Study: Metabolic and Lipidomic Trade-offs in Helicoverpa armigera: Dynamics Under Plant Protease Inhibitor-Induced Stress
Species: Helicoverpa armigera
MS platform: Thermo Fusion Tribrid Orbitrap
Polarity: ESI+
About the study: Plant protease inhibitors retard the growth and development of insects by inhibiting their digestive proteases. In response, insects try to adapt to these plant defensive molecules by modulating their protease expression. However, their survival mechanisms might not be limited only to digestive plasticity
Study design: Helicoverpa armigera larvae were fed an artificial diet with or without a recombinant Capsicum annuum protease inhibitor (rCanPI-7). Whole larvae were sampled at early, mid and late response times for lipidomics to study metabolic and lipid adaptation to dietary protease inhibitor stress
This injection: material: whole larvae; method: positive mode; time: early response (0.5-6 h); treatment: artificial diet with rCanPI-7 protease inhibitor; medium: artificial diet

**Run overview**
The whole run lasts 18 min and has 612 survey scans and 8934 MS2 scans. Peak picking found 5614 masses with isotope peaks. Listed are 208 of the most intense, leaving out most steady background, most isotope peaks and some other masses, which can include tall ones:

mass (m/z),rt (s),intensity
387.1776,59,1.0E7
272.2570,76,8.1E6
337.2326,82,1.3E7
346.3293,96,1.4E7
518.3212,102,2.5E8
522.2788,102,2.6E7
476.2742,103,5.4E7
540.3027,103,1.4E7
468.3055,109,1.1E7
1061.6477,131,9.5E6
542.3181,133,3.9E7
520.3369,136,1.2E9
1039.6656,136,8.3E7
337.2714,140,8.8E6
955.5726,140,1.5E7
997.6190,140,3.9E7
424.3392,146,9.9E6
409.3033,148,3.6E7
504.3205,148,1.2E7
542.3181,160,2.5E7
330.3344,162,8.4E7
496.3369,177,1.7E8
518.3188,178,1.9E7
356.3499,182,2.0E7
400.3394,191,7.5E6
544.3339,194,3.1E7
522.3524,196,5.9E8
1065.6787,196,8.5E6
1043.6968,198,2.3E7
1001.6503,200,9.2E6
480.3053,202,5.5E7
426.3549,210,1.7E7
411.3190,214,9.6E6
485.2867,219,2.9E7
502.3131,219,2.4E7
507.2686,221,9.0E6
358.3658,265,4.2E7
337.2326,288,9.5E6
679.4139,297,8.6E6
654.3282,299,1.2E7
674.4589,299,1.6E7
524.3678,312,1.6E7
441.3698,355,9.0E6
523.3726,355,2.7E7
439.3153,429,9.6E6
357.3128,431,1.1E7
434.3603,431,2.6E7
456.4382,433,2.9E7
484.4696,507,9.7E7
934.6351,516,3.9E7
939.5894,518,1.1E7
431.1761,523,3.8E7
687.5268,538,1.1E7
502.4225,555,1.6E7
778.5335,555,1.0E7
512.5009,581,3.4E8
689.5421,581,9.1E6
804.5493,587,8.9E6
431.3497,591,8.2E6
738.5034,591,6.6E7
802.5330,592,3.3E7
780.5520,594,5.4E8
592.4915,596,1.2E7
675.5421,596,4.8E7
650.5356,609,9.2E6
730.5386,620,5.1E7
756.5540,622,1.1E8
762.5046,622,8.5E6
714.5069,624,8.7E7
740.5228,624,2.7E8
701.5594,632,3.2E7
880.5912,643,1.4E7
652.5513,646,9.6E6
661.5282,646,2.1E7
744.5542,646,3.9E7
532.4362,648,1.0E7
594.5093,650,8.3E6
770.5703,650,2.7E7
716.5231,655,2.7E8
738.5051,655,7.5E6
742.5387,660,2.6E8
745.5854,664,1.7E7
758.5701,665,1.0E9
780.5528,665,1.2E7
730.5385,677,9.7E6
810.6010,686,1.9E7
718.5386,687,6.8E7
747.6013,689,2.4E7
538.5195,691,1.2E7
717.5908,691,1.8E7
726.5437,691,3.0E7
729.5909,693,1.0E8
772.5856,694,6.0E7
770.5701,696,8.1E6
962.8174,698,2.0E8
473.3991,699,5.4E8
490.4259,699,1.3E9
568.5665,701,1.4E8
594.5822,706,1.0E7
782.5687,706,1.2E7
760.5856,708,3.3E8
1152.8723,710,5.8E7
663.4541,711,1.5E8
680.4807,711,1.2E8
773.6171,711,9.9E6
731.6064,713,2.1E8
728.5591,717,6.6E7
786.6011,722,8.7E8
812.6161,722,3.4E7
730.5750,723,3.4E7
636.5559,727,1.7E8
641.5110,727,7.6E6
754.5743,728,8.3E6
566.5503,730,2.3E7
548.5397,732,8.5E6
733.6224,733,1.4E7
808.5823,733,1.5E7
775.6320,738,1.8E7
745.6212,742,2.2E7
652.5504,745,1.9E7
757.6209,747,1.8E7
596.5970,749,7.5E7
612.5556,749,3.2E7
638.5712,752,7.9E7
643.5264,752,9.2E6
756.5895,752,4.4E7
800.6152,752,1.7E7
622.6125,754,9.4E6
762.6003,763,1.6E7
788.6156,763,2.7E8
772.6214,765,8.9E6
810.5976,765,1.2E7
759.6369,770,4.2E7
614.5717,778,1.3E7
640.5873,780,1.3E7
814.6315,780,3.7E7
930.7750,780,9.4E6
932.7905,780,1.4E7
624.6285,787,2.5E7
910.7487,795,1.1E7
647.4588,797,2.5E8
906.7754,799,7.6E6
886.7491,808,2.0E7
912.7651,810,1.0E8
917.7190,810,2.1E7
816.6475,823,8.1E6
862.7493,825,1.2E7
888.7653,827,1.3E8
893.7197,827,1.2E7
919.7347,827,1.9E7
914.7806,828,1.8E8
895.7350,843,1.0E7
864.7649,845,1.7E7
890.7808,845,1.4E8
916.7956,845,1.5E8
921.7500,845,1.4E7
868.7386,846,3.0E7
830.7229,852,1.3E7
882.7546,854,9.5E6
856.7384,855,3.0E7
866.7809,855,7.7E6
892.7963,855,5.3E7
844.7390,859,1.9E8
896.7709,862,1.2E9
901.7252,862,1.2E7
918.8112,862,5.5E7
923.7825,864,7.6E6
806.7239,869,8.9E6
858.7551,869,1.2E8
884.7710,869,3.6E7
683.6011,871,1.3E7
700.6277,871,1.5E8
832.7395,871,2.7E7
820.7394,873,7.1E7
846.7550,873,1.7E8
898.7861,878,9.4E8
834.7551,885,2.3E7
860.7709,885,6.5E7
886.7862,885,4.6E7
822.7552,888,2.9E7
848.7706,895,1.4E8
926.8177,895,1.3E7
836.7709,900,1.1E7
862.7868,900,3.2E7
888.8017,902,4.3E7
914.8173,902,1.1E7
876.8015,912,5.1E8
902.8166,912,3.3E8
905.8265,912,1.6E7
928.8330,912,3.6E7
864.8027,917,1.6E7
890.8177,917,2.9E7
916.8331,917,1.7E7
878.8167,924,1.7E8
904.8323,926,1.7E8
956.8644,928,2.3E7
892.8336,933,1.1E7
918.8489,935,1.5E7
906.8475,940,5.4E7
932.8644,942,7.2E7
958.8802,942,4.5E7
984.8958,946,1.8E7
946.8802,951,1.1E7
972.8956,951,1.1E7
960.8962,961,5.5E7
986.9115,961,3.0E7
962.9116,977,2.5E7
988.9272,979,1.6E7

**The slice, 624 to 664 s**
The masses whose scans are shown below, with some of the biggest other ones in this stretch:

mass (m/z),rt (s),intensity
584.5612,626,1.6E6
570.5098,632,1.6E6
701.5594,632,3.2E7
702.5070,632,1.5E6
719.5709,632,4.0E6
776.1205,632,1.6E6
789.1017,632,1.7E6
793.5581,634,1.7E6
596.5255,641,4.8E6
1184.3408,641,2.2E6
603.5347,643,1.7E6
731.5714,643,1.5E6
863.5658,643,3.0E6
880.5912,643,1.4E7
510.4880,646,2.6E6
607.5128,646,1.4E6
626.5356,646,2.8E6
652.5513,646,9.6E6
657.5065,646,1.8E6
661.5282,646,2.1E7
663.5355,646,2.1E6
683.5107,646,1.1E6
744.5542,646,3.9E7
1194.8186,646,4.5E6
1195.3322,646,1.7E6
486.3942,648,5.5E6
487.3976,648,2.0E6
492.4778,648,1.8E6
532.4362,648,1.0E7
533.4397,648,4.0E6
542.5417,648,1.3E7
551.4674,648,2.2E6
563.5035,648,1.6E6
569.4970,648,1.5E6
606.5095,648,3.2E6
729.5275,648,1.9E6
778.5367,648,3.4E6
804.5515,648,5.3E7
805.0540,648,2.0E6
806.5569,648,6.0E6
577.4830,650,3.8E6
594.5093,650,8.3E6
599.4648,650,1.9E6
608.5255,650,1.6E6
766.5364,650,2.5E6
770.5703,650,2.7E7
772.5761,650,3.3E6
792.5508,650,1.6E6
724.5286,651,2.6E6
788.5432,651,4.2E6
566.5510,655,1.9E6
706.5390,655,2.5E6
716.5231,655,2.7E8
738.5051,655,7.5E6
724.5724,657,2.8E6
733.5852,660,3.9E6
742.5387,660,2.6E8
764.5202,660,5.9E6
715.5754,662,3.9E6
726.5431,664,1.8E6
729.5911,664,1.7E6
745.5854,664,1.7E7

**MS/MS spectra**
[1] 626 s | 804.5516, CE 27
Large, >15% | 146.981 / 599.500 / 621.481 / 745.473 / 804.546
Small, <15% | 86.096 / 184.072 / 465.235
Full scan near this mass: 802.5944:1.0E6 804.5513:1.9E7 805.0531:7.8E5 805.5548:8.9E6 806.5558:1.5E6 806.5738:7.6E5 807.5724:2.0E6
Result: Likely formula C44H80NO8P ([M+Na]+, ion C44H80NNaO8P+). Estimated probability 0.94. Class: Glycerophospholipids.
Fragment ions:
  m/z 804.546 C44H80NNaO8P+ precursor
  m/z 745.473 C41H71NaO8P+ (loss of C3H9N)
  m/z 146.981 C2H5NaO4P+
  m/z 86.096 C5H12N+

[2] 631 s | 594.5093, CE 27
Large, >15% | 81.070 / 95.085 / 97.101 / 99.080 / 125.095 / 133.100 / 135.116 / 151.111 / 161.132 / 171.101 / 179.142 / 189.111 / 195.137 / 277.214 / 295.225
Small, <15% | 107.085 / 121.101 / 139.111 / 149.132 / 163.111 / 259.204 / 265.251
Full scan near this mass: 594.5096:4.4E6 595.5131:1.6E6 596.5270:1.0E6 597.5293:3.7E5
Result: Likely formula C36H64O5 ([M+NH4]+, ion C36H68NO5+). Estimated probability 0.91.
Fragment ions:
  m/z 295.225 C18H31O3+
  m/z 277.214 C18H29O2+
  m/z 265.251 C18H33O+
  m/z 259.204 C18H27O+
  m/z 195.137 C12H19O2+
  m/z 189.111 C9H17O4+
  m/z 179.142 C12H19O+
  m/z 171.101 C9H15O3+
  m/z 163.111 C11H15O+
  m/z 161.132 C12H17+
  m/z 151.111 C10H15O+
  m/z 149.132 C11H17+
  m/z 139.111 C9H15O+
  m/z 135.116 C10H15+
  m/z 133.100 C10H13+
  m/z 125.095 C8H13O+
  m/z 121.101 C9H13+
  m/z 107.085 C8H11+
  m/z 99.080 C6H11O+
  m/z 97.101 C7H13+
  m/z 95.085 C7H11+
  m/z 81.070 C6H9+

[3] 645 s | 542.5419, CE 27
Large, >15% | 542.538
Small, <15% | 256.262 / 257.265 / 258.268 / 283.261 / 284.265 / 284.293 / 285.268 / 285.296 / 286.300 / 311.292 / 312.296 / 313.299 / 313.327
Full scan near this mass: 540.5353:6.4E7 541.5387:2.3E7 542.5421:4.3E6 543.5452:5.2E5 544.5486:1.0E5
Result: Ion formula probably C34H70NO3+. The selected precursor is its M+2 isotope peak.

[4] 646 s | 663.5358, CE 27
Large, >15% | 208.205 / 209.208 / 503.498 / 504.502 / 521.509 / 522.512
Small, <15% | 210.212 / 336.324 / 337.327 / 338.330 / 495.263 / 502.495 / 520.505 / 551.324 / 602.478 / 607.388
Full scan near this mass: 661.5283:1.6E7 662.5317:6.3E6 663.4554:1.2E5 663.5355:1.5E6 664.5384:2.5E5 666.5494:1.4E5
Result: Probably PE-Cer 34:1;O2, C36H73N2O6P, as [M+H]+. The selected precursor is its M+2 isotope peak. Estimated probability 0.71.

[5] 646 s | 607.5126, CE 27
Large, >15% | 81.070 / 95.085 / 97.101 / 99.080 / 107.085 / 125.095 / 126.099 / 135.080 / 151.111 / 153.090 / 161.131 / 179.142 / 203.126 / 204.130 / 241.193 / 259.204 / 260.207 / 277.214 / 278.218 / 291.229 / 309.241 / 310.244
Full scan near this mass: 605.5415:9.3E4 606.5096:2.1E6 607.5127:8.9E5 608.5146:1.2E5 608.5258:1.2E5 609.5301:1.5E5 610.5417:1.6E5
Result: Likely formula C37H64O5 ([M+NH4]+, ion C37H68NO5+). The selected precursor is its M+1 isotope peak. Estimated probability 0.75.

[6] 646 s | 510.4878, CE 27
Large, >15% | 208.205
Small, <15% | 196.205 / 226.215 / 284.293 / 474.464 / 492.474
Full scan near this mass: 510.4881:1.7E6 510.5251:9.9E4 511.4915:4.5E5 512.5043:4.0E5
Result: Probably Cer 32:1;O2, C32H63NO3, as [M+H]+. Estimated probability 0.75.
Fragment ions:
  m/z 492.474 C32H62NO2+ (loss of H2O)
  m/z 226.215 C14H28NO+
  m/z 208.205 C14H26N+
  m/z 196.205 C13H26N+

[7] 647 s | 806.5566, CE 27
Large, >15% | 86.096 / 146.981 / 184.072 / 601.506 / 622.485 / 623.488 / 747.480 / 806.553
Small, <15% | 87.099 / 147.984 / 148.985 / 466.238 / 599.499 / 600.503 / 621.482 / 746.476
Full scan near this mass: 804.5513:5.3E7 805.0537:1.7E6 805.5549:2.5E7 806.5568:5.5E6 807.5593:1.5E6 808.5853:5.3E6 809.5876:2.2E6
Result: Losses from the precursor: C3H9N to 747.480. Fragments with one fitting formula: 86.096 C5H12N+. No confident formula. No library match.

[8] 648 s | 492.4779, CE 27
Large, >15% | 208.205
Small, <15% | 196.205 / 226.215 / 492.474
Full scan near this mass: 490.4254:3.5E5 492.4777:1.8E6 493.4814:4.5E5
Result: Elutes with scan 6, and the two masses fit one molecule, C32H63NO3, as [M+H]+ there and [M+H-H2O]+ here. Probably Cer 32:1;O2, C32H63NO3, as [M+H-H2O]+. Estimated probability 0.75.
Fragment ions:
  m/z 492.474 C32H62NO2+ precursor
  m/z 226.215 C14H28NO+
  m/z 208.205 C14H26N+
  m/z 196.205 C13H26N+

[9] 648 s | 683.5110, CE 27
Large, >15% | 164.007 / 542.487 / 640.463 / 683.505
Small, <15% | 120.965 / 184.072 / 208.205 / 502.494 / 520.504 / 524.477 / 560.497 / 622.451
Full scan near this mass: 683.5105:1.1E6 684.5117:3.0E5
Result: Tentatively the lipid PE-Cer 34:1;O2 (C36H73N2O6P, [M+Na]+). Estimated probability 0.59.
Fragment ions:
  m/z 683.505 C36H73N2NaO6P+ precursor
  m/z 640.463 C34H68NNaO6P+ (loss of C2H5N)
  m/z 560.497 C34H67NNaO3+
  m/z 542.487 C34H65NNaO2+
  m/z 164.007 C2H8NNaO4P+

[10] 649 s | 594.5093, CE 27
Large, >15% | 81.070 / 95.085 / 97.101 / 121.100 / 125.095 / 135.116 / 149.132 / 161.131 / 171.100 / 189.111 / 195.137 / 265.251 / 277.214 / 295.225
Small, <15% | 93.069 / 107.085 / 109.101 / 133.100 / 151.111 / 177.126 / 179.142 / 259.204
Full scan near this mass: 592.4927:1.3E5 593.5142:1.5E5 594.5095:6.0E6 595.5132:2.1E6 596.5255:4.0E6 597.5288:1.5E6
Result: Likely formula C36H64O5 ([M+NH4]+, ion C36H68NO5+). Estimated probability 0.91.
Fragment ions:
  m/z 295.225 C18H31O3+
  m/z 277.214 C18H29O2+
  m/z 265.251 C18H33O+
  m/z 259.204 C18H27O+
  m/z 195.137 C12H19O2+
  m/z 189.111 C9H17O4+
  m/z 179.142 C12H19O+
  m/z 177.126 C12H17O+
  m/z 171.100 C9H15O3+
  m/z 161.131 C12H17+
  m/z 151.111 C10H15O+
  m/z 149.132 C11H17+
  m/z 135.116 C10H15+
  m/z 133.100 C10H13+
  m/z 125.095 C8H13O+
  m/z 121.100 C9H13+
  m/z 109.101 C8H13+
  m/z 107.085 C8H11+
  m/z 97.101 C7H13+
  m/z 95.085 C7H11+
  m/z 93.069 C7H9+
  m/z 81.070 C6H9+

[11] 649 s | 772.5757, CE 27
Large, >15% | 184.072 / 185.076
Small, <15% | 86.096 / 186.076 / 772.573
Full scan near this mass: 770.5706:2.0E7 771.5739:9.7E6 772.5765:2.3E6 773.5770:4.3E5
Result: The ion is C43H81NO8P+. Estimated probability 0.96. Class: Glycerophospholipids. The selected precursor is its M+2 isotope peak.

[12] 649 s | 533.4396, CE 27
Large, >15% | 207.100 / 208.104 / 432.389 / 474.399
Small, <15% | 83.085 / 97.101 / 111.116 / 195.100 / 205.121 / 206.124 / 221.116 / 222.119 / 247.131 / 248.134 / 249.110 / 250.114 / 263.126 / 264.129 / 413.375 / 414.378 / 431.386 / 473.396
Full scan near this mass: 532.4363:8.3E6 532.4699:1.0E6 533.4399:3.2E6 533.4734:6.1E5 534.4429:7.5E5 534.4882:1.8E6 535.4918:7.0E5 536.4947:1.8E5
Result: The ion is C33H58NO4+. The selected precursor is its M+1 isotope peak.

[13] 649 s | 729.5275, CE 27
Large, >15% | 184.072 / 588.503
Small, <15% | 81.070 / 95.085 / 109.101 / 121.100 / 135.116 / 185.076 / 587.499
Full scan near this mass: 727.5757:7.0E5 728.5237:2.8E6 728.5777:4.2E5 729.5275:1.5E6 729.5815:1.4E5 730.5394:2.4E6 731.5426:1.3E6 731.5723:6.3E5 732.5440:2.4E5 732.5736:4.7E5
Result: Ion formula probably C42H74NaO8+. This ion alone may not settle the call. Estimated probability 0.79.
Fragment ions:
  m/z 95.085 C7H11+

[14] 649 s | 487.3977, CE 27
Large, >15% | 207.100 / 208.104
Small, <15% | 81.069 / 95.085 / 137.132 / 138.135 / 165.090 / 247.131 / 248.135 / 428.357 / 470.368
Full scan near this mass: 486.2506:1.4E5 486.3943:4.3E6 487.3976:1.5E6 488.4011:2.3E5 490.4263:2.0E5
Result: Likely formula C31H48O3 ([M+NH4]+, ion C31H52NO3+). The selected precursor is its M+1 isotope peak. Estimated probability 0.90.

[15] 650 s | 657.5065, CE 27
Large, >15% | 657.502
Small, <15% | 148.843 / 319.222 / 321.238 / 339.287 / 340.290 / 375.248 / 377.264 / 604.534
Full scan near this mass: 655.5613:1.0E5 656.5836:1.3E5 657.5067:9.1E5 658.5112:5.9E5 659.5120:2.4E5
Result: Ion formula probably C39H70NaO6+.
Fragment ions:
  m/z 657.502 C39H70NaO6+ precursor
  m/z 375.248 C21H36NaO4+
  m/z 319.222 C18H32NaO3+

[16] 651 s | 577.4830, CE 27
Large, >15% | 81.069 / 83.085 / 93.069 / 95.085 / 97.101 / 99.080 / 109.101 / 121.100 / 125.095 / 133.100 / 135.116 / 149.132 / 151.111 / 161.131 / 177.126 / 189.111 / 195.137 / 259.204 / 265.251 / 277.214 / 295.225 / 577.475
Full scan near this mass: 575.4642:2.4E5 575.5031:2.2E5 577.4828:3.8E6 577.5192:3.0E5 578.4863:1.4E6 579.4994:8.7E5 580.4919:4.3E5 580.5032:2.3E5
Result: This mass peaks at the same time as that of scan 2, and the two masses fit one molecule, C36H64O5, as [M+NH4]+ there and [M+H]+ here. The ion is then C36H65O5+.
Fragment ions:
  m/z 577.475 C36H65O5+ precursor
  m/z 295.225 C18H31O3+
  m/z 277.214 C18H29O2+
  m/z 265.251 C18H33O+
  m/z 259.204 C18H27O+
  m/z 195.137 C12H19O2+
  m/z 189.111 C9H17O4+
  m/z 177.126 C12H17O+
  m/z 161.131 C12H17+
  m/z 151.111 C10H15O+
  m/z 149.132 C11H17+
  m/z 135.116 C10H15+
  m/z 133.100 C10H13+
  m/z 125.095 C8H13O+
  m/z 121.100 C9H13+
  m/z 109.101 C8H13+
  m/z 99.080 C6H11O+
  m/z 97.101 C7H13+
  m/z 95.085 C7H11+
  m/z 93.069 C7H9+
  m/z 83.085 C6H11+
  m/z 81.069 C6H9+

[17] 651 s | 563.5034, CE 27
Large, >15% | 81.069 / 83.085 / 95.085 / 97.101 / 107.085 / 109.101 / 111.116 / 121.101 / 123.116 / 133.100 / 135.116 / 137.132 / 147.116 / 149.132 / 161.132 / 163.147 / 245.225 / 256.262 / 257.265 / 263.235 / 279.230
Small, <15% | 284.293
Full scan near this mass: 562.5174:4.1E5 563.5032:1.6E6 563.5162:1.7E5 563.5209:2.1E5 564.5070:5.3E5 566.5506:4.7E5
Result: Ion formula probably C36H67O4+. Estimated probability 0.89. Class: Fatty Acyls.
Fragment ions:
  m/z 279.230 C18H31O2+
  m/z 263.235 C18H31O+
  m/z 245.225 C18H29+
  m/z 163.147 C12H19+
  m/z 161.132 C12H17+
  m/z 149.132 C11H17+
  m/z 147.116 C11H15+
  m/z 137.132 C10H17+
  m/z 135.116 C10H15+
  m/z 133.100 C10H13+
  m/z 123.116 C9H15+
  m/z 121.101 C9H13+
  m/z 111.116 C8H15+
  m/z 109.101 C8H13+
  m/z 107.085 C8H11+
  m/z 97.101 C7H13+
  m/z 95.085 C7H11+
  m/z 83.085 C6H11+
  m/z 81.069 C6H9+

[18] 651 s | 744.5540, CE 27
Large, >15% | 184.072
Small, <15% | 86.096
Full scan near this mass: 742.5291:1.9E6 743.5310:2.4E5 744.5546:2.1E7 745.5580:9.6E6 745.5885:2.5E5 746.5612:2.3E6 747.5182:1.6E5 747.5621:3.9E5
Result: Likely formula C41H78NO8P ([M+H]+, ion C41H79NO8P+). Estimated probability 1.00. Class: Glycerophospholipids.
Fragment ions:
  m/z 184.072 C5H15NO4P+

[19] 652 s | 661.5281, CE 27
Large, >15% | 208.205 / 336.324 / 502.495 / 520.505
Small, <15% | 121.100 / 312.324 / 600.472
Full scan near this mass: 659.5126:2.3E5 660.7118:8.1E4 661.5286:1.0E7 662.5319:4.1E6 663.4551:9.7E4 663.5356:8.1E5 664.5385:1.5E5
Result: Comes out with scan 9, and the two masses fit one molecule, C36H73N2O6P, as [M+Na]+ there and [M+H]+ here. C36H73N2O6P, [M+H]+: PE-Cer 14:1;O2/20:0 or an isomer (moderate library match). Double-bond positions are not determined.
Fragment ions:
  m/z 600.472 C34H67NO5P+ (loss of C2H7NO)
  m/z 520.505 C34H66NO2+
  m/z 502.495 C34H64NO+
  m/z 121.100 C9H13+

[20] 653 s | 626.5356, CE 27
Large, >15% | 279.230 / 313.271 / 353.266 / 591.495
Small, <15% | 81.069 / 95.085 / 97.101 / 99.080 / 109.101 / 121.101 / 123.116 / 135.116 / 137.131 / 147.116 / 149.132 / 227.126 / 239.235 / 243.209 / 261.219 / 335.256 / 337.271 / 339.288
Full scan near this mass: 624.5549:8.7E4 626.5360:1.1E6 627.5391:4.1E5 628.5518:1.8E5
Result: Ion formula probably C37H72NO6+.
Fragment ions:
  m/z 591.495 C37H67O5+ (loss of H2O + NH3)
  m/z 353.266 C21H37O4+
  m/z 339.288 C21H39O3+
  m/z 337.271 C21H37O3+
  m/z 335.256 C21H35O3+
  m/z 313.271 C19H37O3+
  m/z 279.230 C18H31O2+
  m/z 261.219 C18H29O+
  m/z 243.209 C18H27+
  m/z 227.126 C12H19O4+
  m/z 149.132 C11H17+
  m/z 137.131 C10H17+
  m/z 135.116 C10H15+
  m/z 123.116 C9H15+
  m/z 121.101 C9H13+
  m/z 109.101 C8H13+
  m/z 97.101 C7H13+
  m/z 95.085 C7H11+
  m/z 81.069 C6H9+

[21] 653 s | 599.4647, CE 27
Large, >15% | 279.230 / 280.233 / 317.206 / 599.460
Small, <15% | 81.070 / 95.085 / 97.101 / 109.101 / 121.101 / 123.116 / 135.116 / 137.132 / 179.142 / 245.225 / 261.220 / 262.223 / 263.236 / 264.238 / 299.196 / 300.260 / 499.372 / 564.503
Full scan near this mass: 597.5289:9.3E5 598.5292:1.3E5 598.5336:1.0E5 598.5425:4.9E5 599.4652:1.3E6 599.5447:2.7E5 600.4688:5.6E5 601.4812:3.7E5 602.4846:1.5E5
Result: This mass peaks at the same time as that of scan 2, and together they fit one molecule, C36H64O5, as [M+NH4]+ there and [M+Na]+ here. So this ion is probably C36H64NaO5+.
Fragment ions:
  m/z 599.460 C36H64NaO5+ precursor
  m/z 499.372 C30H52NaO4+
  m/z 317.206 C18H30NaO3+
  m/z 263.236 C18H31O+
  m/z 137.132 C10H17+
  m/z 109.101 C8H13+
  m/z 95.085 C7H11+
  m/z 81.070 C6H9+

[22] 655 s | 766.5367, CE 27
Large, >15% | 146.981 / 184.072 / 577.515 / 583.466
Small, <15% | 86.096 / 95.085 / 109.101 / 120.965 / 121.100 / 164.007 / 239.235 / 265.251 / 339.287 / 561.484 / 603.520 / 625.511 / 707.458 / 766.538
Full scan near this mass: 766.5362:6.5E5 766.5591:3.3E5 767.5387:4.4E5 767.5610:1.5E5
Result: Comes out with scan 18, and the two masses fit one molecule, C41H78NO8P, as [M+H]+ there and [M+Na]+ here. So this ion is probably C41H78NNaO8P+.
Fragment ions:
  m/z 766.538 C41H78NNaO8P+ precursor
  m/z 707.458 C38H69NaO8P+ (loss of C3H9N)
  m/z 625.511 C39H70NaO4+
  m/z 164.007 C2H8NNaO4P+
  m/z 146.981 C2H5NaO4P+
  m/z 95.085 C7H11+
  m/z 86.096 C5H12N+

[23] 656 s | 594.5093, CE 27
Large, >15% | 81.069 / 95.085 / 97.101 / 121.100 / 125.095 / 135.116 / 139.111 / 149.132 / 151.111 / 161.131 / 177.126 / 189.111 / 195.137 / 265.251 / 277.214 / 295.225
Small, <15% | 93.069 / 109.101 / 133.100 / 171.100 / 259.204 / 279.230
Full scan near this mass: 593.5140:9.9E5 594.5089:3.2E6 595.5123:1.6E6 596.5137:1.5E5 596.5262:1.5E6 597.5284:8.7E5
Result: Likely formula C36H64O5 ([M+NH4]+, ion C36H68NO5+). Estimated probability 0.91.
Fragment ions:
  m/z 295.225 C18H31O3+
  m/z 279.230 C18H31O2+
  m/z 277.214 C18H29O2+
  m/z 265.251 C18H33O+
  m/z 259.204 C18H27O+
  m/z 195.137 C12H19O2+
  m/z 189.111 C9H17O4+
  m/z 177.126 C12H17O+
  m/z 171.100 C9H15O3+
  m/z 161.131 C12H17+
  m/z 151.111 C10H15O+
  m/z 149.132 C11H17+
  m/z 139.111 C9H15O+
  m/z 135.116 C10H15+
  m/z 133.100 C10H13+
  m/z 125.095 C8H13O+
  m/z 121.100 C9H13+
  m/z 109.101 C8H13+
  m/z 97.101 C7H13+
  m/z 95.085 C7H11+
  m/z 93.069 C7H9+
  m/z 81.069 C6H9+

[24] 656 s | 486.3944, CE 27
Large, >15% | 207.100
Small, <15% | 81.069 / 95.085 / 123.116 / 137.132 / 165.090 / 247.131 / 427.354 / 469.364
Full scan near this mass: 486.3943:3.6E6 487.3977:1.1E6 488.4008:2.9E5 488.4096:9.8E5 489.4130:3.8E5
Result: Likely formula C31H48O3 ([M+NH4]+, ion C31H52NO3+). Estimated probability 0.97. Class: Prenol lipids.
Fragment ions:
  m/z 469.364 C31H49O3+ (loss of NH3)
  m/z 207.100 C12H15O3+
  m/z 137.132 C10H17+
Structure candidates for C31H48O3 [M+NH4]+, most likely first:
  CC(=O)Oc1c(C)c(C)c2c(c1C)CCC(C)(CCCC(C)CCC=C(C)CCC=C(C)C)O2 (in silico) (21%)
  something else (79%)

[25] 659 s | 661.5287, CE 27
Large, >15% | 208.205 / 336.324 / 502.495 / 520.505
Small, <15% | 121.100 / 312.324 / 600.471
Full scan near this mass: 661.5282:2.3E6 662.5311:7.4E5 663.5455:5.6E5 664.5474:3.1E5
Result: Elutes with scan 9, and the two masses fit one molecule, C36H73N2O6P, as [M+Na]+ there and [M+H]+ here. Level 3: C36H73N2O6P | [M+H]+ | PE-Cer 14:1;O2/20:0 or isomer.
Fragment ions:
  m/z 600.471 C34H67NO5P+ (loss of C2H7NO)
  m/z 520.505 C34H66NO2+
  m/z 502.495 C34H64NO+
  m/z 121.100 C9H13+

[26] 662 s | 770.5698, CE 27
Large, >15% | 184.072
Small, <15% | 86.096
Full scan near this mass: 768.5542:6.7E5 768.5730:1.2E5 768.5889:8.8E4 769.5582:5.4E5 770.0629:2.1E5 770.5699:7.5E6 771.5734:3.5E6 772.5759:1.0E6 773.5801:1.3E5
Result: The ion is C43H81NO8P+. Estimated probability 0.99. Class: Glycerophospholipids.
Fragment ions:
  m/z 184.072 C5H15NO4P+

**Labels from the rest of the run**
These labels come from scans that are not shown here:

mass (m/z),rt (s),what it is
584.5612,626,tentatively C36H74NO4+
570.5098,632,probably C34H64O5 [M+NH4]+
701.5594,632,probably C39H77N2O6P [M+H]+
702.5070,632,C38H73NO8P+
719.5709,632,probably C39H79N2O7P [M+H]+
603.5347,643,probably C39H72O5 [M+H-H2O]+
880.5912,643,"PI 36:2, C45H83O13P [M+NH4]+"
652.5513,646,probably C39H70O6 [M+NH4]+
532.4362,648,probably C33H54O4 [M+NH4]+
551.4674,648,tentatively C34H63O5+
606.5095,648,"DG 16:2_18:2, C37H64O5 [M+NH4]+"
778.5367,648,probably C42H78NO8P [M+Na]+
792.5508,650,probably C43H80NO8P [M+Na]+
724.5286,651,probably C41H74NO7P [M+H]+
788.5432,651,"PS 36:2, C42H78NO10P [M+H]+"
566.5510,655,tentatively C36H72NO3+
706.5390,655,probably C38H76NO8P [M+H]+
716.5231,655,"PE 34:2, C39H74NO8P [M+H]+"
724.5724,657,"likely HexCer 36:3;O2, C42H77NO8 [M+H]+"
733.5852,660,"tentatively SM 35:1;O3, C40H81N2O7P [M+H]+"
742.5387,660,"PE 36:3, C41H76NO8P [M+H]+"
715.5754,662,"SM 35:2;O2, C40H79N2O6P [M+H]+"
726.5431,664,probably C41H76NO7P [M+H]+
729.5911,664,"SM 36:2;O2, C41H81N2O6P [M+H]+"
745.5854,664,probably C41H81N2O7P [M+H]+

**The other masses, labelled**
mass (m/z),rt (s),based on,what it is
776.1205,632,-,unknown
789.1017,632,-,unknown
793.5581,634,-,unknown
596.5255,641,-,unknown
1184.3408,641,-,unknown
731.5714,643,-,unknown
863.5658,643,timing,probably [M+H]+ of the molecule that gives 880.5912 (PI 36:2)
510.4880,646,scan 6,"likely Cer 32:1;O2, C32H63NO3 [M+H]+"
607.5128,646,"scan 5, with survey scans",probably an isotope peak of 606.5095
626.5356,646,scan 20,tentatively C37H72NO6+
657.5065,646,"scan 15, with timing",probably [M+Na]+ of the molecule that gives 652.5513 (C39H70O6)
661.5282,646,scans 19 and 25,"tentatively PE-Cer 14:1;O2/20:0 or an isomer, C36H73N2O6P [M+H]+"
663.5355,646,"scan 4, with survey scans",probably an isotope peak of 661.5282
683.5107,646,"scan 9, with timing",probably [M+Na]+ of the molecule that gives 661.5282 (tentatively PE-Cer 14:1;O2/20:0 or an isomer)
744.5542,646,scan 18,probably C41H78NO8P [M+H]+
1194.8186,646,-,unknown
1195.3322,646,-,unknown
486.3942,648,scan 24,probably C31H48O3 [M+NH4]+
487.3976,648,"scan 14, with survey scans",probably an isotope peak of 486.3942
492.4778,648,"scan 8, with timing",probably [M+H-H2O]+ of the molecule that gives 510.4880 (likely Cer 32:1;O2)
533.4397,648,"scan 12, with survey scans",probably an isotope peak of 532.4362
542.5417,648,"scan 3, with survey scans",probably an isotope peak of 540.5353
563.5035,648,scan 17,tentatively C36H67O4+
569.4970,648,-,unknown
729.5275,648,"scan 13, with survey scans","probably an isotope peak of 728.5236, and not the ion that its scan alone suggests"
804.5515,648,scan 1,probably C44H80NO8P [M+Na]+
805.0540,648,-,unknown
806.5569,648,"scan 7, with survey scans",probably an isotope peak of 804.5515
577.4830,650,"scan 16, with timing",probably [M+H]+ of the molecule that gives 594.5093 (C36H64O5)
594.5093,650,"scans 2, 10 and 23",probably C36H64O5 [M+NH4]+
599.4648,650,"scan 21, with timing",probably [M+Na]+ of the molecule that gives 594.5093 (C36H64O5)
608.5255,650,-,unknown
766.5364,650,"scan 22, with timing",probably [M+Na]+ of the molecule that gives 744.5542 (C41H78NO8P)
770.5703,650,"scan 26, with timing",probably [M+H]+ of the molecule that gives 792.5508 (C43H80NO8P)
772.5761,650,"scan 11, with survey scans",probably an isotope peak of 770.5703
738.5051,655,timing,probably [M+Na]+ of the molecule that gives 716.5231 (PE 34:2)
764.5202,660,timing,probably [M+Na]+ of the molecule that gives 742.5387 (PE 36:3)

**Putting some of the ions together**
- At 643 s, 2 masses probably come from one molecule, PI 36:2 (C45H83O13P): 880.5912 [M+NH4]+ and 863.5658 [M+H]+.
- At 646 s, 2 masses probably come from one molecule, likely Cer 32:1;O2 (C32H63NO3): 510.4880 [M+H]+ and 492.4778 [M+H-H2O]+.
- At 646 s, 2 masses probably come from one molecule, tentatively PE-Cer 14:1;O2/20:0 or an isomer (C36H73N2O6P): 661.5282 [M+H]+ and 683.5107 [M+Na]+.
- At 646 s, 2 masses probably come from one molecule, C41H78NO8P: 744.5542 [M+H]+ and 766.5364 [M+Na]+.
- At 646 s, 2 masses probably come from one molecule, C39H70O6: 652.5513 [M+NH4]+ and 657.5065 [M+Na]+.
- At 650 s, 3 masses probably come from one molecule, C36H64O5: 594.5093 [M+NH4]+, 577.4830 [M+H]+ and 599.4648 [M+Na]+.
- At 650 s, 2 masses probably come from one molecule, C43H80NO8P: 792.5508 [M+Na]+ and 770.5703 [M+H]+.
- At 655 s, 2 masses probably come from one molecule, PE 34:2 (C39H74NO8P): 716.5231 [M+H]+ and 738.5051 [M+Na]+.
- At 660 s, 2 masses probably come from one molecule, PE 36:3 (C41H76NO8P): 742.5387 [M+H]+ and 764.5202 [M+Na]+.